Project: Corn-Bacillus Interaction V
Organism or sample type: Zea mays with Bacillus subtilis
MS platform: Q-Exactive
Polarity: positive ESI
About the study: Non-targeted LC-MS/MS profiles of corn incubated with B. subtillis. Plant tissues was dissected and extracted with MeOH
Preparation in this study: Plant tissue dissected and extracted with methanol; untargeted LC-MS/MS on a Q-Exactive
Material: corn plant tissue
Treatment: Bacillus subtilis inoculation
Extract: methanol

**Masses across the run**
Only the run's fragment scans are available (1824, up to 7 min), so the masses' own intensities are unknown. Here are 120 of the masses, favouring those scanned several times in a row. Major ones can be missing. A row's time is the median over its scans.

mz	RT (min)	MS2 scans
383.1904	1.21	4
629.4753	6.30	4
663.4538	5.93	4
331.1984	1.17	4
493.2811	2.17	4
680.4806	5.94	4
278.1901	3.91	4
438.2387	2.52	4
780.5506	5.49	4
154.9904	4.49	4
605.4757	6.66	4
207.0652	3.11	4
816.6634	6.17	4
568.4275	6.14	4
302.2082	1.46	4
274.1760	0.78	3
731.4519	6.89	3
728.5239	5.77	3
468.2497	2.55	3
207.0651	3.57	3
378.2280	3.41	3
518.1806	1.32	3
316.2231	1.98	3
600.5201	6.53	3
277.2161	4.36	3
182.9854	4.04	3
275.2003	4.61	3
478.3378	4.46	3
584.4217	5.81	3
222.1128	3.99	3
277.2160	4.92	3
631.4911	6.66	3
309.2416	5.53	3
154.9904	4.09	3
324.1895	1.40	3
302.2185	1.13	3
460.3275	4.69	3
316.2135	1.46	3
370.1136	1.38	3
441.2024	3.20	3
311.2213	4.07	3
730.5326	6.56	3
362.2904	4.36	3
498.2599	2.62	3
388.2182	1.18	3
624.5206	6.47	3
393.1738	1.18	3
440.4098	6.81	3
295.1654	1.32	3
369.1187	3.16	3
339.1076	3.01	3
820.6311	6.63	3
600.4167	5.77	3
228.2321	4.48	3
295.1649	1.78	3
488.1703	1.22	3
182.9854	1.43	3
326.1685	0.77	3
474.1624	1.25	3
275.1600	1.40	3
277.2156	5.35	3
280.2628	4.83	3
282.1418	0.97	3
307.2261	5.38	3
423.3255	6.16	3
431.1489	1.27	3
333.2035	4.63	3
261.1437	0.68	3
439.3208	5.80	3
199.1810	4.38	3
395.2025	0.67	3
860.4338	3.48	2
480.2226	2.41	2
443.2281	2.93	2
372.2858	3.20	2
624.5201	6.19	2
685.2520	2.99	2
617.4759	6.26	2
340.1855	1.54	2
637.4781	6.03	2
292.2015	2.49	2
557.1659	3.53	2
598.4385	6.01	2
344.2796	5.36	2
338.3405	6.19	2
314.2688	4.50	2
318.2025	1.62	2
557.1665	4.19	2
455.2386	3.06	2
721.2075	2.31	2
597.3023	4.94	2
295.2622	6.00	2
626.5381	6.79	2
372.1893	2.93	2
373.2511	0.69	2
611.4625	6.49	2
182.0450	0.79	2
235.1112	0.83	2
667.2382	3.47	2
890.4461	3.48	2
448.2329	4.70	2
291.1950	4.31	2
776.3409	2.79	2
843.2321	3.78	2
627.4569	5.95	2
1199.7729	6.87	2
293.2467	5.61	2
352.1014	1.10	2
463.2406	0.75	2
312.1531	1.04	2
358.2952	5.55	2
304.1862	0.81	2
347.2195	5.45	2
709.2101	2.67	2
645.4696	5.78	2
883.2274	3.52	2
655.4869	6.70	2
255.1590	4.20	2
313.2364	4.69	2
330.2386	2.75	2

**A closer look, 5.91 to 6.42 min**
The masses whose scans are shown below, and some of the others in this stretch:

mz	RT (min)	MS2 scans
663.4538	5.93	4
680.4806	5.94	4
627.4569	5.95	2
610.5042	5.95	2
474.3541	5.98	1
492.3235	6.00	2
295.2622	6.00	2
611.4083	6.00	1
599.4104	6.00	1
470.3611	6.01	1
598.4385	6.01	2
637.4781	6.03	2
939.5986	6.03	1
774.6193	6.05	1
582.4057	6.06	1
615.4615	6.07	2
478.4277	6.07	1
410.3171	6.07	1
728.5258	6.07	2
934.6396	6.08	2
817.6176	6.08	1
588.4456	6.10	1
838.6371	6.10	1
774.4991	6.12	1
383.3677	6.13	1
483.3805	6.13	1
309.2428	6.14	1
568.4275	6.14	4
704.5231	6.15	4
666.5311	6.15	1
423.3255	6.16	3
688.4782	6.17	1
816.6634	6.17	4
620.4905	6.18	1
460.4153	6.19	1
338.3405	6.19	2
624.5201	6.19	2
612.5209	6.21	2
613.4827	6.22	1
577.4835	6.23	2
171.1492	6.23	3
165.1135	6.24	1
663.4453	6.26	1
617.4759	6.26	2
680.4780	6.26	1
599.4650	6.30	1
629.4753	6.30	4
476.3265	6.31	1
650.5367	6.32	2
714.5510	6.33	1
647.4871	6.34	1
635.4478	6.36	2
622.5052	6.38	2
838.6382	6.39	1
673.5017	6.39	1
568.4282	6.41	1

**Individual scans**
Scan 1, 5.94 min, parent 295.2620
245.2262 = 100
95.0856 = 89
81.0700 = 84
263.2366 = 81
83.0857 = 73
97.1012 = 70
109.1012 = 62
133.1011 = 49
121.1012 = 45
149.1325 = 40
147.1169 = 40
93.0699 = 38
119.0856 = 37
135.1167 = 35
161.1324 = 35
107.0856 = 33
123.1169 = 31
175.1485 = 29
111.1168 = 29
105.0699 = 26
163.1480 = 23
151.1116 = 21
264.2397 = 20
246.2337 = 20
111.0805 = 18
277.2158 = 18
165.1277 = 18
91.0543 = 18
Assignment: Ion C19H35O2+, likely [M+H]+ of C19H34O2; structure open. (p = 0.83). Class: Fatty Acyls.
Peak formulas, by exact mass:
- 263.2366 C18H31O+ (CH4O lost)
- 246.2337 C18H30+•
- 245.2262 C18H29+
- 165.1277 C11H17O+
- 163.1480 C12H19+
- 161.1324 C12H17+
- 151.1116 C10H15O+
- 149.1325 C11H17+
- 147.1169 C11H15+
- 135.1167 C10H15+
- 133.1011 C10H13+
- 123.1169 C9H15+
- 121.1012 C9H13+
- 119.0856 C9H11+
- 111.1168 C8H15+
- 111.0805 C7H11O+
- 109.1012 C8H13+
- 107.0856 C8H11+
- 105.0699 C8H9+
- 97.1012 C7H13+
- 95.0856 C7H11+
- 93.0699 C7H9+
- 91.0543 C7H7+
- 83.0857 C6H11+
- 81.0700 C6H9+

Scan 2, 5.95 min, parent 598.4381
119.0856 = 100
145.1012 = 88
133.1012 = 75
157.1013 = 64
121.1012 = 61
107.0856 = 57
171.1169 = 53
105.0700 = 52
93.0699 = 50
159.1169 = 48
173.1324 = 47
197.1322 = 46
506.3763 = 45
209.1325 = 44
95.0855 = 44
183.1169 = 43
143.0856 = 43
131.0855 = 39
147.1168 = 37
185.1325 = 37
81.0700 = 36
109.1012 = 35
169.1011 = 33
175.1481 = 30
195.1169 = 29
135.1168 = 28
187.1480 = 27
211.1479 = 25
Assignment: Fragments with one fitting formula: 173.1324 C13H17+, 171.1169 C13H15+, 169.1011 C13H13+, 159.1169 C12H15+, 157.1013 C12H13+, 147.1168 C11H15+, 145.1012 C11H13+, 143.0856 C11H11+, 135.1168 C10H15+, 133.1012 C10H13+, 131.0855 C10H11+, 121.1012 C9H13+, 119.0856 C9H11+, 109.1012 C8H13+, 107.0856 C8H11+, 105.0700 C8H9+, 95.0855 C7H11+, 93.0699 C7H9+, 81.0700 C6H9+.

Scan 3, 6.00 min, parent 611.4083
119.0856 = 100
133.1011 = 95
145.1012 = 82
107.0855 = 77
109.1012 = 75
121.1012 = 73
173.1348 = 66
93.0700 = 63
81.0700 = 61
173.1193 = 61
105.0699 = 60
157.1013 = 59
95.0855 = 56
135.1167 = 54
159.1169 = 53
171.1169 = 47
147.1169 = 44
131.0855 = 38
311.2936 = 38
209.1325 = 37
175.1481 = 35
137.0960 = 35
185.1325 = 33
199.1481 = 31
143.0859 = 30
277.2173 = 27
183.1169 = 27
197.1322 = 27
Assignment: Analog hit: Astaxanthin | CC(C=CC=C(C)C=CC1C(C)C(=O)C(=O)CC1(C)C)=CC=CC=C(C)C=CC=C(C)C=CC1C(C)C(=O)C(=O)CC1(C)C | [M+H]+ | delta +14.0157 | +CH2. Formula C41H54O4, [M+H]+. The link is tentative.
Peak formulas, by exact mass:
- 209.1325 C16H17+
- 199.1481 C15H19+
- 197.1322 C15H17+
- 185.1325 C14H17+
- 183.1169 C14H15+
- 175.1481 C13H19+
- 171.1169 C13H15+
- 159.1169 C12H15+
- 157.1013 C12H13+
- 147.1169 C11H15+
- 145.1012 C11H13+
- 143.0859 C11H11+
- 137.0960 C9H13O+
- 135.1167 C10H15+
- 133.1011 C10H13+
- 131.0855 C10H11+
- 121.1012 C9H13+
- 119.0856 C9H11+
- 109.1012 C8H13+
- 107.0855 C8H11+
- 105.0699 C8H9+
- 95.0855 C7H11+
- 93.0700 C7H9+
- 81.0700 C6H9+

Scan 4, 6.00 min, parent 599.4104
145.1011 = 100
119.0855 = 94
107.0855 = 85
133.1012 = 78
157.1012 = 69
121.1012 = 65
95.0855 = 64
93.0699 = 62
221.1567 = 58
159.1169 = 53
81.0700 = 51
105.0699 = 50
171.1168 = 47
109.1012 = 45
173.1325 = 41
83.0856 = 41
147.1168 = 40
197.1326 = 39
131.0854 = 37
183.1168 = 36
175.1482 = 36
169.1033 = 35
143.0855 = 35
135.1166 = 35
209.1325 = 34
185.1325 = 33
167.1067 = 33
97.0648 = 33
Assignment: Composition C40H55O4+; not identified further. (p = 0.99).
Peak formulas, by exact mass:
- 209.1325 C16H17+
- 197.1326 C15H17+
- 185.1325 C14H17+
- 183.1168 C14H15+
- 175.1482 C13H19+
- 173.1325 C13H17+
- 171.1168 C13H15+
- 167.1067 C10H15O2+
- 159.1169 C12H15+
- 157.1012 C12H13+
- 147.1168 C11H15+
- 145.1011 C11H13+
- 143.0855 C11H11+
- 135.1166 C10H15+
- 133.1012 C10H13+
- 131.0854 C10H11+
- 121.1012 C9H13+
- 119.0855 C9H11+
- 109.1012 C8H13+
- 107.0855 C8H11+
- 105.0699 C8H9+
- 97.0648 C6H9O+
- 95.0855 C7H11+
- 93.0699 C7H9+
- 83.0856 C6H11+
- 81.0700 C6H9+

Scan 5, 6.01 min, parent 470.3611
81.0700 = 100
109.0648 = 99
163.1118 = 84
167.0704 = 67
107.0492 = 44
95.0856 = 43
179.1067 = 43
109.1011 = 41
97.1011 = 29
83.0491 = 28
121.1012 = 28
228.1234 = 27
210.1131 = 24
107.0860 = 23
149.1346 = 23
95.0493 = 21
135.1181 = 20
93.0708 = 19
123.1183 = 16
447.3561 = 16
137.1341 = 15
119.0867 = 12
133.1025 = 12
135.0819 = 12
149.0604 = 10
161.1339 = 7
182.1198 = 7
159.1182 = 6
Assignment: Fragments with one fitting formula: 121.1012 C9H13+, 109.1011 C8H13+, 107.0860 C8H11+, 97.1011 C7H13+, 95.0856 C7H11+, 93.0708 C7H9+, 81.0700 C6H9+.

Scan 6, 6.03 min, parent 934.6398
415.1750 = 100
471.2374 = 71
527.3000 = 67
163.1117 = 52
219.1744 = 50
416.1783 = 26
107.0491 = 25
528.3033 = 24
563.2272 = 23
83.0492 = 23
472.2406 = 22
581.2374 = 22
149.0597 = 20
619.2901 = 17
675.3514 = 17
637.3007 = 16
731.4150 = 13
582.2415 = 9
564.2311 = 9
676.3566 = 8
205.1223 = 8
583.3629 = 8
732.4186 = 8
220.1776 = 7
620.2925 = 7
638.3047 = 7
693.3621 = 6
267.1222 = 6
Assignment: Likely CC(C)(C)c1cc(CCC(=O)OCC(CO)(COC(=O)CCc2cc(C(C)(C)C)c(O)c(C(C)(C)C)c2)COC(=O)CCc2cc(C(C)(C)C)c(O)c(C(C)(C)C)c2)cc(C(C)(C)C)c1O (C56H84O10, [M+NH4]+). (p = 0.75).
Peak formulas, by exact mass:
- 693.3621 C40H53O10+
- 637.3007 C36H45O10+
- 583.3629 C35H51O7+
- 581.2374 C32H37O10+
- 527.3000 C31H43O7+
- 471.2374 C27H35O7+
- 415.1750 C23H27O7+
- 267.1222 C14H19O5+
- 219.1744 C15H23O+ from *Cc1cc(C(C)(C)C)c(O)c(C(C)(C)C)c1
- 205.1223 C13H17O2+
- 163.1117 C11H15O+
- 149.0597 C9H9O2+
- 107.0491 C7H7O+ hydroxybenzyl
- 83.0492 C5H7O+
Chance of each structure for C56H84O10 [M+NH4]+:
- CC(C)(C)c1cc(CCC(=O)OCC(CO)(COC(=O)CCc2cc(C(C)(C)C)c(O)c(C(C)(C)C)c2)COC(=O)CCc2cc(C(C)(C)C)c(O)c(C(C)(C)C)c2)cc(C(C)(C)C)c1O, p=75%
- something else, p=25%

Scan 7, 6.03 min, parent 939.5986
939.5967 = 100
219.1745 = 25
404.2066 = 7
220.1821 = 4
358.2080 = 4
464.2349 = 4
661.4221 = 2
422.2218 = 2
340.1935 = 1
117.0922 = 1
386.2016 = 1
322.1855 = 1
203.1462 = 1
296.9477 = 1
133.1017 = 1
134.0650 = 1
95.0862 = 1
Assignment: Comes out with scan 6, and the two masses fit one molecule, C56H84O10, as [M+NH4]+ there and [M+Na]+ here. The ion is then C56H84NaO10+.
Peak formulas, by exact mass:
- 939.5967 C56H84NaO10+ (precursor)
- 661.4221 C43H58NaO4+
- 404.2066 C19H32O9+•
- 220.1821 C15H24O+•
- 219.1745 C15H23O+
- 117.0922 C6H13O2+
Chance of each structure for C56H84O10 [M+Na]+:
- CC(C)(C)c1cc(CCC(=O)OCC(CO)(COC(=O)CCc2cc(C(C)(C)C)c(O)c(C(C)(C)C)c2)COC(=O)CCc2cc(C(C)(C)C)c(O)c(C(C)(C)C)c2)cc(C(C)(C)C)c1O, p=34%
- something else, p=66%

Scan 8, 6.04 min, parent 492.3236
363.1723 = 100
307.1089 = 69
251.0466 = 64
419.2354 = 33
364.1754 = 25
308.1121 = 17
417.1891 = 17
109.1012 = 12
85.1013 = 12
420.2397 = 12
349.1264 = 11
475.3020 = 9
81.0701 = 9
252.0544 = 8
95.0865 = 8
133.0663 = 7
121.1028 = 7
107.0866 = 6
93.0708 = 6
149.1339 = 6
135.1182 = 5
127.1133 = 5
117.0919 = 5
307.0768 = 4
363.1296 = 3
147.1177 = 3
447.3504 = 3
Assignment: [M+NH4]+ of C28H43O4P; best candidate, uncertain: bis(2,4-ditert-butylphenyl) hydrogen phosphate, CC(C)(C)c1ccc(OP(=O)(O)Oc2ccc(C(C)(C)C)cc2C(C)(C)C)c(C(C)(C)C)c1. (p = 0.60).
Peak formulas, by exact mass:
- 419.2354 C24H36O4P+ (C4H11N lost)
- 363.1723 C20H28O4P+
- 307.1089 C16H20O4P+
- 251.0466 C12H12O4P+
- 109.1012 C8H13+
- 107.0866 C8H11+
- 95.0865 C7H11+
- 93.0708 C7H9+
- 85.1013 C6H13+
- 81.0701 C6H9+
Chance of each structure for C28H43O4P [M+NH4]+:
- bis(2,4-ditert-butylphenyl) hydrogen phosphate, CC(C)(C)c1ccc(OP(=O)(O)Oc2ccc(C(C)(C)C)cc2C(C)(C)C)c(C(C)(C)C)c1, p=60%
- bis(2,6-ditert-butylphenyl) hydrogen phosphate, CC(C)(C)c1cccc(C(C)(C)C)c1OP(=O)(O)Oc1c(C(C)(C)C)cccc1C(C)(C)C, p=4%
- bis(3,5-ditert-butylphenyl) hydrogen phosphate, CC(C)(C)c1cc(OP(=O)(O)Oc2cc(C(C)(C)C)cc(C(C)(C)C)c2)cc(C(C)(C)C)c1, p=3%
- something else, p=33%

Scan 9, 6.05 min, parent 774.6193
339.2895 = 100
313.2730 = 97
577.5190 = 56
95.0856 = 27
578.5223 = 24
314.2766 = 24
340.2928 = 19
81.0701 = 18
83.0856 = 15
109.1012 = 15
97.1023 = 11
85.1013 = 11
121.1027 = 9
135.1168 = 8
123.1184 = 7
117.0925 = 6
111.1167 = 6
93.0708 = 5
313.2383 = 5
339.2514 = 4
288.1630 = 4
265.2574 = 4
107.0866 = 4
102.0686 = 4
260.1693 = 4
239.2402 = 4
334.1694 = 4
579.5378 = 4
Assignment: Fragments with one fitting formula: 135.1168 C10H15+, 111.1167 C8H15+, 109.1012 C8H13+, 97.1023 C7H13+, 95.0856 C7H11+, 93.0708 C7H9+, 85.1013 C6H13+, 83.0856 C6H11+, 81.0701 C6H9+.

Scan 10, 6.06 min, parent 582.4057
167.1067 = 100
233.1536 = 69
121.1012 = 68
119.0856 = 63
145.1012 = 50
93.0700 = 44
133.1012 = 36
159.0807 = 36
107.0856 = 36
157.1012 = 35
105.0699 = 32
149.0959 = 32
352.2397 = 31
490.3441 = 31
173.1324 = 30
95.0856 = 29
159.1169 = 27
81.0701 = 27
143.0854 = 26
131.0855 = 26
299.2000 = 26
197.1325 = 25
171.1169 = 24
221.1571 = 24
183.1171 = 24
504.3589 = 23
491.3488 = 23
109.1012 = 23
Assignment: Precursor loses C6H6 to 504.3589. Fragments with one fitting formula: 173.1324 C13H17+, 171.1169 C13H15+, 159.1169 C12H15+, 157.1012 C12H13+, 145.1012 C11H13+, 143.0854 C11H11+, 133.1012 C10H13+, 131.0855 C10H11+, 121.1012 C9H13+, 119.0856 C9H11+, 109.1012 C8H13+, 107.0856 C8H11+, 105.0699 C8H9+, 95.0856 C7H11+, 93.0700 C7H9+, 81.0701 C6H9+.

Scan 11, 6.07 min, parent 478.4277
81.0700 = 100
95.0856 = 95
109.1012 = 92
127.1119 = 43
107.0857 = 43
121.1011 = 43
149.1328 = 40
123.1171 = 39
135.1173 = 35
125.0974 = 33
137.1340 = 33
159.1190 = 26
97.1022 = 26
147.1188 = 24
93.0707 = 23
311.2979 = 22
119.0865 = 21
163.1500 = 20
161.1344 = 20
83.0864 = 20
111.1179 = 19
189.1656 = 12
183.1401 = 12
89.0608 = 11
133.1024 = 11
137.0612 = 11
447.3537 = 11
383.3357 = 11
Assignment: Ion C30H56NO3+, likely [M+NH4]+ of C30H52O3; structure open. (p = 0.94). Class: Prenol lipids.
Peak formulas, by exact mass:
- 149.1328 C11H17+
- 135.1173 C10H15+
- 133.1024 C10H13+
- 127.1119 C8H15O+
- 123.1171 C9H15+
- 121.1011 C9H13+
- 119.0865 C9H11+
- 111.1179 C8H15+
- 109.1012 C8H13+
- 107.0857 C8H11+
- 97.1022 C7H13+
- 95.0856 C7H11+
- 93.0707 C7H9+
- 83.0864 C6H11+
- 81.0700 C6H9+
Chance of each structure for C30H52O3 [M+NH4]+:
- Protopanaxadiol, CC(C)=CCCC(C)(O)C1CCC2(C)C1C(O)CC1C3(C)CCC(O)C(C)(C)C3CCC12C, p=16%
- Cycloartane-3,24,25-triol, CC(CCC(O)C(C)(C)O)C1CCC2(C)C3CCC4C(C)(C)C(O)CCC45CC35CCC12C, p=6%
- CC(=CCCC=C(C)CCC1C2(C)CCC(O2)C1(C)C)CCC=C(C)CCC(O)C(C)(C)O, p=4%
- Panaxadiol, CC1(C)CCCC(C)(C2CCC3(C)C2C(O)CC2C4(C)CCC(O)C(C)(C)C4CCC23C)O1, p=4%
- something else, p=70%

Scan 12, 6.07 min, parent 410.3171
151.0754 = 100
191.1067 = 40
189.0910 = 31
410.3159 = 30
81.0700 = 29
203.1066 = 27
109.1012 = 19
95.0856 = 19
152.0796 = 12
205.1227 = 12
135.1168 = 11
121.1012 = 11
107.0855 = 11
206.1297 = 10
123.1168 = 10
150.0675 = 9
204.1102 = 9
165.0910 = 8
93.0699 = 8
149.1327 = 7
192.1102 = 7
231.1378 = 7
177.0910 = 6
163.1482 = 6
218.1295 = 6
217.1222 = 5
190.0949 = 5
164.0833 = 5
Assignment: Level 4: C28H42O2+.
Peak formulas, by exact mass:
- 410.3159 C28H42O2+ (precursor)
- 231.1378 C15H19O2+
- 217.1222 C14H17O2+
- 205.1227 C13H17O2+
- 203.1066 C13H15O2+
- 191.1067 C12H15O2+
- 189.0910 C12H13O2+
- 177.0910 C11H13O2+
- 165.0910 C10H13O2+
- 163.1482 C12H19+
- 151.0754 C9H11O2+
- 149.1327 C11H17+
- 135.1168 C10H15+
- 123.1168 C9H15+
- 121.1012 C9H13+
- 109.1012 C8H13+
- 107.0855 C8H11+
- 95.0856 C7H11+
- 93.0699 C7H9+
- 81.0700 C6H9+

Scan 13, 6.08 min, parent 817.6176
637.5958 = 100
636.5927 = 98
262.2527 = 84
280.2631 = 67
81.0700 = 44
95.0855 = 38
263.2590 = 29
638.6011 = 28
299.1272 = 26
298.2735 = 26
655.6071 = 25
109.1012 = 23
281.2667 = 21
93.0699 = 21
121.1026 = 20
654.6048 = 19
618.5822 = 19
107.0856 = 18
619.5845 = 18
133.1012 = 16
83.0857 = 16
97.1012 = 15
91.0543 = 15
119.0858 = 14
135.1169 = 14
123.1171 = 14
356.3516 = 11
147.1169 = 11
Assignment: Fragments with one fitting formula: 147.1169 C11H15+, 135.1169 C10H15+, 133.1012 C10H13+, 123.1171 C9H15+, 119.0858 C9H11+, 109.1012 C8H13+, 107.0856 C8H11+, 97.1012 C7H13+, 95.0855 C7H11+, 93.0699 C7H9+, 91.0543 C7H7+, 83.0857 C6H11+, 81.0700 C6H9+.

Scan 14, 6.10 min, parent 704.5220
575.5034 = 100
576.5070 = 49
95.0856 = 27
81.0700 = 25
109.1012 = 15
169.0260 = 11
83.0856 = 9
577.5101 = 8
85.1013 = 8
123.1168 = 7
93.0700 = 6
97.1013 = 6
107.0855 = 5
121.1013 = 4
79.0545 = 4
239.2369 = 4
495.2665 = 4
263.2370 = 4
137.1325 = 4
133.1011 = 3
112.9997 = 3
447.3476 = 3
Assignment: Composition C38H75NO8P+; not identified further. (p = 0.97).
Peak formulas, by exact mass:
- 575.5034 C37H67O4+
- 239.2369 C16H31O+
- 169.0260 C4H10O5P+
- 123.1168 C9H15+
- 121.1013 C9H13+
- 109.1012 C8H13+
- 107.0855 C8H11+
- 97.1013 C7H13+
- 95.0856 C7H11+
- 93.0700 C7H9+
- 85.1013 C6H13+
- 83.0856 C6H11+
- 81.0700 C6H9+
- 79.0545 C6H7+

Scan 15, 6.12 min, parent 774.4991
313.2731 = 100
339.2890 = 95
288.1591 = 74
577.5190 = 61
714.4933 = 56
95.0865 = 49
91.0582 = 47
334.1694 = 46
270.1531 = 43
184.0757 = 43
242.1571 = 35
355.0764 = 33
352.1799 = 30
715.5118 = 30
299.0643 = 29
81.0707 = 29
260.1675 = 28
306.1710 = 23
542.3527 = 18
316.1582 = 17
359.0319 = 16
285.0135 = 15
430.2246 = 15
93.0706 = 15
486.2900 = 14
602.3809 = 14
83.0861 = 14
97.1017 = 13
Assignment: Fragments with one fitting formula: 97.1017 C7H13+, 95.0865 C7H11+, 93.0706 C7H9+, 83.0861 C6H11+, 81.0707 C6H9+.

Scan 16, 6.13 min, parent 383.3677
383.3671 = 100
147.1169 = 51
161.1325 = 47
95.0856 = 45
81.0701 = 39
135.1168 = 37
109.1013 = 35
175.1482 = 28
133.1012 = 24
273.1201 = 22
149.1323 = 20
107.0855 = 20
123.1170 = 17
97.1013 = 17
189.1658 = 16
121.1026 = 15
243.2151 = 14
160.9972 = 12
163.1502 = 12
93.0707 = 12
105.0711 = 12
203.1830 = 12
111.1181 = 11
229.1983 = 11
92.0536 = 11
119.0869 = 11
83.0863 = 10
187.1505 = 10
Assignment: Composition C28H47+; not identified further. (p = 1.00). Class: Steroids and steroid derivatives.
Peak formulas, by exact mass:
- 383.3671 C28H47+ (precursor)
- 175.1482 C13H19+
- 161.1325 C12H17+
- 149.1323 C11H17+
- 147.1169 C11H15+
- 135.1168 C10H15+
- 133.1012 C10H13+
- 123.1170 C9H15+
- 109.1013 C8H13+
- 107.0855 C8H11+
- 105.0711 C8H9+
- 97.1013 C7H13+
- 95.0856 C7H11+
- 93.0707 C7H9+
- 83.0863 C6H11+
- 81.0701 C6H9+
Chance of each structure:
- Campesterol, CC(C)C(C)CCC(C)C1CCC2C3CC=C4CC(O)CCC4(C)C3CCC12C as [M+H-H2O]+, p=26%
- 6alpha-hydroxycampestanol, CC(C)C(C)CCC(C)C1CCC2C3CC(O)C4CC(O)CCC4(C)C3CCC12C as [M+H-2H2O]+, p=4%
- something else, p=70%

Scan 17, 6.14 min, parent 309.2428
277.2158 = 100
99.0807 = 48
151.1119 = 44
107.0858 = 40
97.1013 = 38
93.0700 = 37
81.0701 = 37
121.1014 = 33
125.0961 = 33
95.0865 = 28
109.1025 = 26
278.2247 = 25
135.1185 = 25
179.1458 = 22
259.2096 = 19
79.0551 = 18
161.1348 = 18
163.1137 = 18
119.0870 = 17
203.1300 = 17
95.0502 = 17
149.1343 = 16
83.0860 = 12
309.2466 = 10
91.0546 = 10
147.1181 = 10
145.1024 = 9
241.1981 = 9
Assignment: Composition C19H33O3+; not identified further. (p = 1.00). Class: Fatty Acyls.
Peak formulas, by exact mass:
- 278.2247 C18H30O2+•
- 277.2158 C18H29O2+ (CH4O lost)
- 151.1119 C10H15O+
- 125.0961 C8H13O+
- 121.1014 C9H13+
- 107.0858 C8H11+
- 99.0807 C6H11O+
- 97.1013 C7H13+
- 95.0865 C7H11+
- 95.0502 C6H7O+
- 93.0700 C7H9+
- 91.0546 C7H7+
- 83.0860 C6H11+
- 81.0701 C6H9+
- 79.0551 C6H7+

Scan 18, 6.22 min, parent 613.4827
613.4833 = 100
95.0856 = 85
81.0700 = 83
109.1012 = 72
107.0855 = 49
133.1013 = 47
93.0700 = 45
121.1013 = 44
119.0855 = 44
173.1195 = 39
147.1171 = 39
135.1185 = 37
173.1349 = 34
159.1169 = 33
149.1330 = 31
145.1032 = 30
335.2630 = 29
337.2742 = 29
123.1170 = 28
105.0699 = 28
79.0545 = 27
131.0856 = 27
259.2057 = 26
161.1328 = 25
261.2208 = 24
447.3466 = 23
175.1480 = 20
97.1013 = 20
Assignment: Ion C39H65O5+, likely [M+H]+ of C39H64O5; structure open. (p = 0.94). Class: Glycerolipids.
Peak formulas, by exact mass:
- 613.4833 C39H65O5+ (precursor)
- 447.3466 C28H47O4+
- 337.2742 C21H37O3+
- 261.2208 C18H29O+
- 259.2057 C18H27O+
- 175.1480 C13H19+
- 161.1328 C12H17+
- 159.1169 C12H15+
- 149.1330 C11H17+
- 147.1171 C11H15+
- 133.1013 C10H13+
- 131.0856 C10H11+
- 123.1170 C9H15+
- 121.1013 C9H13+
- 119.0855 C9H11+
- 109.1012 C8H13+
- 107.0855 C8H11+
- 105.0699 C8H9+
- 97.1013 C7H13+
- 95.0856 C7H11+
- 93.0700 C7H9+
- 81.0700 C6H9+
- 79.0545 C6H7+

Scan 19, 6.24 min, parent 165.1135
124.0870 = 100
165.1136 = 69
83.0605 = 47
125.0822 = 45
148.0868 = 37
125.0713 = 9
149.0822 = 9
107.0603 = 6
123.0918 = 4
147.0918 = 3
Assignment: Composition C8H13N4+; not identified further. (p = 1.00).
Peak formulas, by exact mass:
- 165.1136 C8H13N4+ (precursor)
- 149.0822 C7H9N4+ (CH4 lost)
- 148.0868 C8H10N3+ (NH3 lost)
- 125.0822 C5H9N4+ (C3H4 lost)
- 124.0870 C6H10N3+ (C2H3N lost)
- 123.0918 C7H11N2+ (CH2N2 lost)
- 107.0603 C6H7N2+ (C2H6N2 lost)
- 83.0605 C4H7N2+ (C4H6N2 lost)

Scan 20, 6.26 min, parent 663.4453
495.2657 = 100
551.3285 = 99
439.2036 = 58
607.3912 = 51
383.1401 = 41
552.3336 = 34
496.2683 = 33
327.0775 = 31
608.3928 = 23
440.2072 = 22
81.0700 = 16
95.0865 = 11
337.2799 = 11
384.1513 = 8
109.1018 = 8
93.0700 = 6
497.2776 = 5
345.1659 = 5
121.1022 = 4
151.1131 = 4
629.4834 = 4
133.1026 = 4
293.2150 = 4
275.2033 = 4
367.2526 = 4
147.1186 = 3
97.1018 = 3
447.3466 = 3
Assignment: Fragments with one fitting formula: 109.1018 C8H13+, 95.0865 C7H11+, 93.0700 C7H9+, 81.0700 C6H9+.

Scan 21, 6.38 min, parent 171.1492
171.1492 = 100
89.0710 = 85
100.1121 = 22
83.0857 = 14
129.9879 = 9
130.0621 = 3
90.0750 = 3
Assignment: Ion C9H19N2O+, likely [M+H]+ of C9H18N2O; structure open. (p = 0.96).
Peak formulas, by exact mass:
- 171.1492 C9H19N2O+ (precursor)
- 100.1121 C6H14N+ (C3H5NO lost)
- 89.0710 C3H9N2O+ (C6H10 lost)
- 83.0857 C6H11+ (C3H8N2O lost)
Chance of each structure for C9H18N2O [M+H]+:
- 1-Cyclohexyl-3-ethylurea, CCNC(=O)NC1CCCCC1, p=23%
- 2-amino-N-cyclohexylpropanamide, CC(N)C(=O)NC1CCCCC1, p=7%
- something else, p=70%

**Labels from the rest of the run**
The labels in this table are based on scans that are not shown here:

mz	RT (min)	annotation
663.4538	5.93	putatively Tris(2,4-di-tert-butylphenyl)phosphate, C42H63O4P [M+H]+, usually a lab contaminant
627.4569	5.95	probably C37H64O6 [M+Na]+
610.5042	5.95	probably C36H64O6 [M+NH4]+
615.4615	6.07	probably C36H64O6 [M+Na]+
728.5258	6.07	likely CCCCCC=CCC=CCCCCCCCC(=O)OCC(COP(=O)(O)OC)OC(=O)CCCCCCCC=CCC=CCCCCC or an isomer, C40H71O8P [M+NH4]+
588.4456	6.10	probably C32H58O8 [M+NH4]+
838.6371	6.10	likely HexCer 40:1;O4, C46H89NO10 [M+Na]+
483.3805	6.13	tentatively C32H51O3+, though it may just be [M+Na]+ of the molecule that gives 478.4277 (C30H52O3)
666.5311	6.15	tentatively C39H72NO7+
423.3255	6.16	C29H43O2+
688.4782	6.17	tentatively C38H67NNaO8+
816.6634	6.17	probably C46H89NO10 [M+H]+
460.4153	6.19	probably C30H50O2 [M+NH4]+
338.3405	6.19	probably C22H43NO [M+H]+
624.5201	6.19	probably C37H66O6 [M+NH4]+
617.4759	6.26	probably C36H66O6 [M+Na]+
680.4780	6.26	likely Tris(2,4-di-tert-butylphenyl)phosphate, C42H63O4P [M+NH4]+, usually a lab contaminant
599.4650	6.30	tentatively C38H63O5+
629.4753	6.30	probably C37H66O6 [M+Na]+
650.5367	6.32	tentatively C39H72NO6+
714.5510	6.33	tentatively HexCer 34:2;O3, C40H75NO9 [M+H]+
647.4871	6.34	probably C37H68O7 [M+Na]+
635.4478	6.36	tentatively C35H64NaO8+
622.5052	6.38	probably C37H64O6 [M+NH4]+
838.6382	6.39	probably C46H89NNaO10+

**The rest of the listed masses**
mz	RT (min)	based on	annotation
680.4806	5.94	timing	probably [M+NH4]+ of the molecule that gives 663.4538 (putatively Tris(2,4-di-tert-butylphenyl)phosphate), usually a lab contaminant
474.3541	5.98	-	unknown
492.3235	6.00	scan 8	tentatively bis(2,4-ditert-butylphenyl) hydrogen phosphate, C28H43O4P [M+NH4]+, usually a lab contaminant
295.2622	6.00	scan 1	probably C19H34O2 [M+H]+
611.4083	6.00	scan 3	probably C41H54O4 [M+H]+
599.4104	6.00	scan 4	C40H55O4+
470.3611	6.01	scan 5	unknown
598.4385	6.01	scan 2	unknown
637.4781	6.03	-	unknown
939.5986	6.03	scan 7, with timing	probably [M+Na]+ of the molecule that gives 934.6396 (C56H84O10), usually a lab contaminant
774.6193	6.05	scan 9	unknown
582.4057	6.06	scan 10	unknown
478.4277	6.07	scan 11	probably C30H52O3 [M+NH4]+
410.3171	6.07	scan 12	C28H42O2+
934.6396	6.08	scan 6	likely CC(C)(C)c1cc(CCC(=O)OCC(CO)(COC(=O)CCc2cc(C(C)(C)C)c(O)c(C(C)(C)C)c2)COC(=O)CCc2cc(C(C)(C)C)c(O)c(C(C)(C)C)c2)cc(C(C)(C)C)c1O, C56H84O10 [M+NH4]+, usually a lab contaminant
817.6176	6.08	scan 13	unknown
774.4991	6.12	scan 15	unknown
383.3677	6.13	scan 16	C28H47+
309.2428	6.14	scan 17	C19H33O3+
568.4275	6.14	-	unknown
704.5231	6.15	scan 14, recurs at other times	C38H75NO8P+ (perhaps background, or a peak's tail)
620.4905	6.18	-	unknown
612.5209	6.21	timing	probably [M+NH4]+ of the molecule that gives 617.4759 (C36H66O6)
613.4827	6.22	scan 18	probably C39H64O5 [M+H]+
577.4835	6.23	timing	probably [M+H-H2O]+ of the molecule that gives 617.4759 (C36H66O6)
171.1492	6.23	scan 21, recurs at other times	probably C9H18N2O [M+H]+ (perhaps background, or a peak's tail)
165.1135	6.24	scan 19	C8H13N4+
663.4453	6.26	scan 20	unknown
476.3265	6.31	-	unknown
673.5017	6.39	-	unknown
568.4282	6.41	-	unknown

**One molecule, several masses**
- At 5.93 min, 2 masses probably come from one molecule, putatively Tris(2,4-di-tert-butylphenyl)phosphate (C42H63O4P), usually a lab contaminant: 663.4538 [M+H]+ and 680.4806 [M+NH4]+.
- At 6.08 min, 2 masses probably come from one molecule, likely CC(C)(C)c1cc(CCC(=O)OCC(CO)(COC(=O)CCc2cc(C(C)(C)C)c(O)c(C(C)(C)C)c2)COC(=O)CCc2cc(C(C)(C)C)c(O)c(C(C)(C)C)c2)cc(C(C)(C)C)c1O (C56H84O10), usually a lab contaminant: 934.6396 [M+NH4]+ and 939.5986 [M+Na]+.
- At 6.26 min, 3 masses probably come from one molecule, C36H66O6: 617.4759 [M+Na]+, 612.5209 [M+NH4]+ and 577.4835 [M+H-H2O]+.